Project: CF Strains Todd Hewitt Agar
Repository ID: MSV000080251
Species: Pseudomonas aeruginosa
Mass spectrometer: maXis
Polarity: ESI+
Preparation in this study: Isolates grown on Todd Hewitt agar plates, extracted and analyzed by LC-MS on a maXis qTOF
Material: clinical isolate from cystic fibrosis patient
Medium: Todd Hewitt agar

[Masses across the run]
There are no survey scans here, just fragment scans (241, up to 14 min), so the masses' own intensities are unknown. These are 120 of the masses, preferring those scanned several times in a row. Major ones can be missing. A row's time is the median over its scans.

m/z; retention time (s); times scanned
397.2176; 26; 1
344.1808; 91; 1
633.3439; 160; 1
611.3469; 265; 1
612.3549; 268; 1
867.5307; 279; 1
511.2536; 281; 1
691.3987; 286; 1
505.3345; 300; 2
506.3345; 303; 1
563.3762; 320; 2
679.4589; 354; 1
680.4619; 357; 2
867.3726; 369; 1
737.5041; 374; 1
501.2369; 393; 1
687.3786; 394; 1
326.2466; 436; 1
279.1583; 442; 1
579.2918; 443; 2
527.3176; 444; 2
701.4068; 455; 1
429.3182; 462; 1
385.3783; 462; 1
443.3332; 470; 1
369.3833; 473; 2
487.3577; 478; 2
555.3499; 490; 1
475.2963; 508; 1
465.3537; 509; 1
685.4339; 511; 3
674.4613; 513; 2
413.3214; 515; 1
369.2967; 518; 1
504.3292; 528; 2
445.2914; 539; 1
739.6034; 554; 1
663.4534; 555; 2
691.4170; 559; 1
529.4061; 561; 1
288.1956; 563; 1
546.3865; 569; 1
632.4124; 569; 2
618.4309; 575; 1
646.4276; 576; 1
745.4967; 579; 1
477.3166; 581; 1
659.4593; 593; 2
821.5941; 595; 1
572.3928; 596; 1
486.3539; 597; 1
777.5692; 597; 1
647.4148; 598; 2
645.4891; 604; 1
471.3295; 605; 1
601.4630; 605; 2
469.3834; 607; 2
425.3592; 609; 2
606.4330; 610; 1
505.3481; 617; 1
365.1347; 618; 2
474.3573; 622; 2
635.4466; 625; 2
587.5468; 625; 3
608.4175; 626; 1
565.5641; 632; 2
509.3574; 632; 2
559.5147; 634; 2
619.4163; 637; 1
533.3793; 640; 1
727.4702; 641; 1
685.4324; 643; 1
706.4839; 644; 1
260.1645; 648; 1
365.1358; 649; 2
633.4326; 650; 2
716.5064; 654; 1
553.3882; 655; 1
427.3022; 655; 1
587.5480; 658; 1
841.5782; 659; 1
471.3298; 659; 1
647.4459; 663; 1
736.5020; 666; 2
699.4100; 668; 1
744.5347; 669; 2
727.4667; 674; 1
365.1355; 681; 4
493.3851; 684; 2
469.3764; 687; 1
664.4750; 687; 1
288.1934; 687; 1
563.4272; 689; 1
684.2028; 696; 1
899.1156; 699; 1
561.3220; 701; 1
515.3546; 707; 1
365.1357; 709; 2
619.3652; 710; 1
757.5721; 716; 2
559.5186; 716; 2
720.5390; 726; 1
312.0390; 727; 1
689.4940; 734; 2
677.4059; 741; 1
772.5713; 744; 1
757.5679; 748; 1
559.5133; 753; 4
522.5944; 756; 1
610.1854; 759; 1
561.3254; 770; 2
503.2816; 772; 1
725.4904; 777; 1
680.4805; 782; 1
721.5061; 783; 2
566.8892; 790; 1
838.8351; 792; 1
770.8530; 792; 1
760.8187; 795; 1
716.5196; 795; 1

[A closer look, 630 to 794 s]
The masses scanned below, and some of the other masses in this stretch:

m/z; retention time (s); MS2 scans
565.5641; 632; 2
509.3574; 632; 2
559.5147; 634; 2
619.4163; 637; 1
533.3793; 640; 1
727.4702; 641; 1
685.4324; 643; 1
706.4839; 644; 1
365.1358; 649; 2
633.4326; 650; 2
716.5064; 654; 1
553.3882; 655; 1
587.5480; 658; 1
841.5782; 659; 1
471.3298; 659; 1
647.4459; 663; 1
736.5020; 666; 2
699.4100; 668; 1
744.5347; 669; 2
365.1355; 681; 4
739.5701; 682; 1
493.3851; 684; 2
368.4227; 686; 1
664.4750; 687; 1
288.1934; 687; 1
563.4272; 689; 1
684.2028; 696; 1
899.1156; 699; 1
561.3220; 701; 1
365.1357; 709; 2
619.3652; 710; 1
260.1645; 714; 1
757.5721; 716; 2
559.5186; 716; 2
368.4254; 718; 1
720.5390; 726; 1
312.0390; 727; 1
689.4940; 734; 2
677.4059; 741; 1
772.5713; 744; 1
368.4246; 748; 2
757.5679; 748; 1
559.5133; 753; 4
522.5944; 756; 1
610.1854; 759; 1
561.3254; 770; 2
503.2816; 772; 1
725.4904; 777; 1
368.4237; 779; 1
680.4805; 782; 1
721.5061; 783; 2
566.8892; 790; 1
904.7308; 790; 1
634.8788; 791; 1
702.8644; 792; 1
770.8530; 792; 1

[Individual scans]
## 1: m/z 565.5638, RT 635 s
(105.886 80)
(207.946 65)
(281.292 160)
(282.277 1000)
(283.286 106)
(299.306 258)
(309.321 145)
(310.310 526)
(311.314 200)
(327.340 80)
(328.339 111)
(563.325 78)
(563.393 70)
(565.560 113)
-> Tentatively N-[2-(hexadecanoylamino)ethyl]octadecanamide, CCCCCCCCCCCCCCCCCC(=O)NCCNC(=O)CCCCCCCCCCCCCCC or a related isomer (C36H72N2O2, [M+H]+). A better scan would help confirm this. Confidence 0.69.
Assigned peaks: 281.292 = C18H37N2+; 282.277 = C18H36NO+; 299.306 = C18H39N2O+; 310.310 = C20H40NO+; 565.560 = C36H73N2O2+ (precursor)

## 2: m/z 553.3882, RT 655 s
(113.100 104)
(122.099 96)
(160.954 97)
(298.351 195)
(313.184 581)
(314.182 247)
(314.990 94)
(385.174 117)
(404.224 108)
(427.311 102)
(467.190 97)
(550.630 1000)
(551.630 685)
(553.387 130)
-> Best ion formula, uncertain: C33H54NaO5+. A better scan would help confirm this. Some main peaks are unassigned, so the spectrum may be mixed.

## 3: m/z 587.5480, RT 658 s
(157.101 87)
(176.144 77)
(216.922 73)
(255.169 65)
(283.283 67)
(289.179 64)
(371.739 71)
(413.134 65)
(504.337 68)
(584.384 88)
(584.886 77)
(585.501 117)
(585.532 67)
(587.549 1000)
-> Best ion formula, uncertain: C36H72N2NaO2+. This ion alone may not settle the call.

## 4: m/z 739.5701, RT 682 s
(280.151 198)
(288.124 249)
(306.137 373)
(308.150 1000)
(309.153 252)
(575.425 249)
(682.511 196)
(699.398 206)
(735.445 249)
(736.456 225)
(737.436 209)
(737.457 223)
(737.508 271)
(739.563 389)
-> Unknown.

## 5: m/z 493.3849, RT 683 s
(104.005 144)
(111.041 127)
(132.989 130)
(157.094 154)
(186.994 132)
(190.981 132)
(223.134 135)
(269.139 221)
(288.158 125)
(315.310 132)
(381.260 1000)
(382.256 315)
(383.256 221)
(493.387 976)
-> Best ion formula, uncertain: C28H54NaO5+. A better scan would help confirm this.

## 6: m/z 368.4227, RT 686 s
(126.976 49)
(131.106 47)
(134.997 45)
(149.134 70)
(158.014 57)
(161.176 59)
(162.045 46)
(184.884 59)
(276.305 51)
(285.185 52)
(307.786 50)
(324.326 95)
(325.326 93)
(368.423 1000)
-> Best ion formula, uncertain: C25H54N+. A better scan would help confirm this.

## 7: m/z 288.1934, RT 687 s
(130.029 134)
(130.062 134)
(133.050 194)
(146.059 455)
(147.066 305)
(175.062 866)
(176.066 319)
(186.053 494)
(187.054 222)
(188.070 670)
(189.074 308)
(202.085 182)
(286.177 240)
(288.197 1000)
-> Composition C18H26NO2+; not identified further. A better scan would help confirm this.

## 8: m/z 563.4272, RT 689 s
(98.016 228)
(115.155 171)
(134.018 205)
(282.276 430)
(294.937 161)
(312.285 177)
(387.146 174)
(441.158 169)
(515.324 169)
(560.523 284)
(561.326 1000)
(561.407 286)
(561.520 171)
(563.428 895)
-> Best ion formula, uncertain: C32H60NaO6+. Some main peaks are unassigned, so the spectrum may be mixed.

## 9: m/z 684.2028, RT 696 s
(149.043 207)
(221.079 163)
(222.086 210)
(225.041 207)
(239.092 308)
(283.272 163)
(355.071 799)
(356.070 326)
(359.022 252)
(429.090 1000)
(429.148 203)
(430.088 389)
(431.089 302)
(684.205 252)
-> Reads as siloxane background ion. A better scan would help confirm this. Confidence 0.93.

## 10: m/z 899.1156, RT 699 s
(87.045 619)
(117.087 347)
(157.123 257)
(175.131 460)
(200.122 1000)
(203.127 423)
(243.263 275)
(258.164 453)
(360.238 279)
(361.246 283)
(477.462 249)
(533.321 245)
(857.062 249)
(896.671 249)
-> Losses from the precursor: C3H6 to 857.062. Fragments with one fitting formula: 87.045 C4H7O2+.

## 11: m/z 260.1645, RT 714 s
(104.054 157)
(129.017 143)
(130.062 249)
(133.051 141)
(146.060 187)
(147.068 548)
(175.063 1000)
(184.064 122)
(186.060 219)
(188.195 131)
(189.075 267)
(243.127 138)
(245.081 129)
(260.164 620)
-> [M+H]+ of C16H21NO2; best candidate, uncertain: 2-heptyl-3-hydroxy-4(1H)-Quinolone, CCCCCCCc1nc2ccccc2c(O)c1O.

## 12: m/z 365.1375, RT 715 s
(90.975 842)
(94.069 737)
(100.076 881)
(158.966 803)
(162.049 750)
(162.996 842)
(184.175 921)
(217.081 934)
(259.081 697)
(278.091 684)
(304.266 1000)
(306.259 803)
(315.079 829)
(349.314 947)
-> Best ion formula, uncertain: C20H22NaO5+. A better scan would help confirm this. Some main peaks are unassigned, so the spectrum may be mixed.

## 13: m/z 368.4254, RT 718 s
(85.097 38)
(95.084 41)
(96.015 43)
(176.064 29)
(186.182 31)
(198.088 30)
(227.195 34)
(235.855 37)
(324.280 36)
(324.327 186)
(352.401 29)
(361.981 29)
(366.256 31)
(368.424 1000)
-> Best ion formula, uncertain: C25H54N+. A better scan would help confirm this.

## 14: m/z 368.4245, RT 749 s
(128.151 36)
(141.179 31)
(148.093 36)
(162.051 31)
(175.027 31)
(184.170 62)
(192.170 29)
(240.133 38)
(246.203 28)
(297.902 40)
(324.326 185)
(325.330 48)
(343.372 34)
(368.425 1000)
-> Best ion formula, uncertain: C25H54N+. A better scan would help confirm this.

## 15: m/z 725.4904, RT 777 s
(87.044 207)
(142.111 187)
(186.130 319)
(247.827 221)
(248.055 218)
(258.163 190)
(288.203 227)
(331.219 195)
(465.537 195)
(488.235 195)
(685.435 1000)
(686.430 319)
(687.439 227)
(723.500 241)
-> Fragments with one fitting formula: 87.044 C4H7O2+.

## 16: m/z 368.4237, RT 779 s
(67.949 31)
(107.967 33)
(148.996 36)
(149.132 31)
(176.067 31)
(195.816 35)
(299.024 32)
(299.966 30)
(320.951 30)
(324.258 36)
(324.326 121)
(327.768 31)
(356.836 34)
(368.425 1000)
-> Best ion formula, uncertain: C25H54N+. A better scan would help confirm this.

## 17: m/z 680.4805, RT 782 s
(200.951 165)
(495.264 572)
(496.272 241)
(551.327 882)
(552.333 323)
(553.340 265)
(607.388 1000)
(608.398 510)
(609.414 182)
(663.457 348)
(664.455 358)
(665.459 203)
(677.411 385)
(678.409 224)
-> Best ion formula, uncertain: C42H67NO4P+. Confidence 0.86.
Assigned peaks: 495.264 = C30H40O4P+ (loss of C12H27N); 551.327 = C34H48O4P+ (loss of C8H19N); 553.340 = C34H50O4P+ (loss of C8H17N); 607.388 = C38H56O4P+ (loss of C4H11N); 663.457 = C42H64O4P+ (loss of NH3)

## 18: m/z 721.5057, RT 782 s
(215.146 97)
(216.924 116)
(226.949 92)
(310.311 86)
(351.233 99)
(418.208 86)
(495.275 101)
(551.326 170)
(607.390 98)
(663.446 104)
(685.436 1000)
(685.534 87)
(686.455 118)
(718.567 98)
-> Best ion formula, uncertain: C44H70N2O4P+. This ion alone may not settle the call. Some main peaks are unassigned, so the spectrum may be mixed.

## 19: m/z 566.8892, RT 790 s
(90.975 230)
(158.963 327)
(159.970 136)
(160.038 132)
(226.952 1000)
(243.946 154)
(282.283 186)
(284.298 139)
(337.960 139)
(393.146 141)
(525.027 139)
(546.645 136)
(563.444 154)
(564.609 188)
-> Reads as salt cluster ion. A better scan would help confirm this. Confidence 0.76.

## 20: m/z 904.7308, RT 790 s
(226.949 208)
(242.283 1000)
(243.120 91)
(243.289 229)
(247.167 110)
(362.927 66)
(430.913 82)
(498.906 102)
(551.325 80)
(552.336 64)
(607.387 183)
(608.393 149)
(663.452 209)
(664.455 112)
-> Best ion formula, uncertain: C58H98NO6+. A better scan would help confirm this. Confidence 0.76.
Assigned peaks: 242.283 = C16H36N+; 243.120 = C12H19O5+; 247.167 = C16H23O2+; 608.393 = C37H54NO6+; 664.455 = C41H62NO6+

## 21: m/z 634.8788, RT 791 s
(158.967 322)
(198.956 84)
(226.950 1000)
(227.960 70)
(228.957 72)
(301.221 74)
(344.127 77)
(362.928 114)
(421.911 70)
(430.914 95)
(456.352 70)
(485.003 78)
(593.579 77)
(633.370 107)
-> Reads as salt cluster ion. A better scan would help confirm this. Confidence 0.78.

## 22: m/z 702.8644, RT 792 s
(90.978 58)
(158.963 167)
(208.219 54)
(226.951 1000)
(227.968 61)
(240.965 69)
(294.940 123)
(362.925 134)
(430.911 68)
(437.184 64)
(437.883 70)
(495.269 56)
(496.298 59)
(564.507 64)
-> Reads as salt cluster ion. A better scan would help confirm this. Confidence 0.89.

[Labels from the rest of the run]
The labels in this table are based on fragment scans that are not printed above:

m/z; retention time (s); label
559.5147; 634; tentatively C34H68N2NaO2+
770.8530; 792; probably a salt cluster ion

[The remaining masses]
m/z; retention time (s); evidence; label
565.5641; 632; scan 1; tentatively N-[2-(hexadecanoylamino)ethyl]octadecanamide or an isomer, C36H72N2O2 [M+H]+, usually a lab contaminant
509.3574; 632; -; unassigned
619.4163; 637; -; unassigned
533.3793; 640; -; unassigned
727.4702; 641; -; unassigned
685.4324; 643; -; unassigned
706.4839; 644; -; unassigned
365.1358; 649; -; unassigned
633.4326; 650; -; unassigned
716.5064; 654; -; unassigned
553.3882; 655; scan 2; tentatively C33H54NaO5+ (the spectrum may be mixed)
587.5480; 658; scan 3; tentatively C36H72N2NaO2+
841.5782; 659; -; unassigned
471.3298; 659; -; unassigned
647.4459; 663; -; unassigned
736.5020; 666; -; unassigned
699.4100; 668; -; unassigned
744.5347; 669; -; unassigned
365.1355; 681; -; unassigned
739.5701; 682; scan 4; unassigned
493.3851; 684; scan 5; tentatively C28H54NaO5+
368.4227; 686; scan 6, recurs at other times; tentatively C25H54N+ (perhaps background, or a peak's tail)
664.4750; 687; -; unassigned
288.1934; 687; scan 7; probably C18H26NO2+
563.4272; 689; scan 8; tentatively C32H60NaO6+ (the spectrum may be mixed)
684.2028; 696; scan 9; probably a siloxane background ion
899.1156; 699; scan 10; unassigned
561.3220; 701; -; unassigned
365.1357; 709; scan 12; tentatively C20H22NaO5+ (the spectrum may be mixed)
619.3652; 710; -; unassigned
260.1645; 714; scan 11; tentatively 2-heptyl-3-hydroxy-4(1H)-Quinolone, C16H21NO2 [M+H]+
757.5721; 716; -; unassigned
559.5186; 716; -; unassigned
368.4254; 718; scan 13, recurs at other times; tentatively C25H54N+ (perhaps background, or a peak's tail)
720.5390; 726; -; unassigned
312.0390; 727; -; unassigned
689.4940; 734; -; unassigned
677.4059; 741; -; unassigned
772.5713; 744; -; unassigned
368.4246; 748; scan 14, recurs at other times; tentatively C25H54N+ (perhaps background, or a peak's tail)
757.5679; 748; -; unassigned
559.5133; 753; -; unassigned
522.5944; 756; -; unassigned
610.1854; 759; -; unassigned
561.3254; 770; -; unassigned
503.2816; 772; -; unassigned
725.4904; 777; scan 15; unassigned
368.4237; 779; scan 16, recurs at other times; tentatively C25H54N+ (perhaps background, or a peak's tail)
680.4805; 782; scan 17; tentatively C42H67NO4P+
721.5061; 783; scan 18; tentatively C44H70N2O4P+ (the spectrum may be mixed)
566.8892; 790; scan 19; probably a salt cluster ion
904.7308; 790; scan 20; tentatively C58H98NO6+
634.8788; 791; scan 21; probably a salt cluster ion
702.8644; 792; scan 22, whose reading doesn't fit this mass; unassigned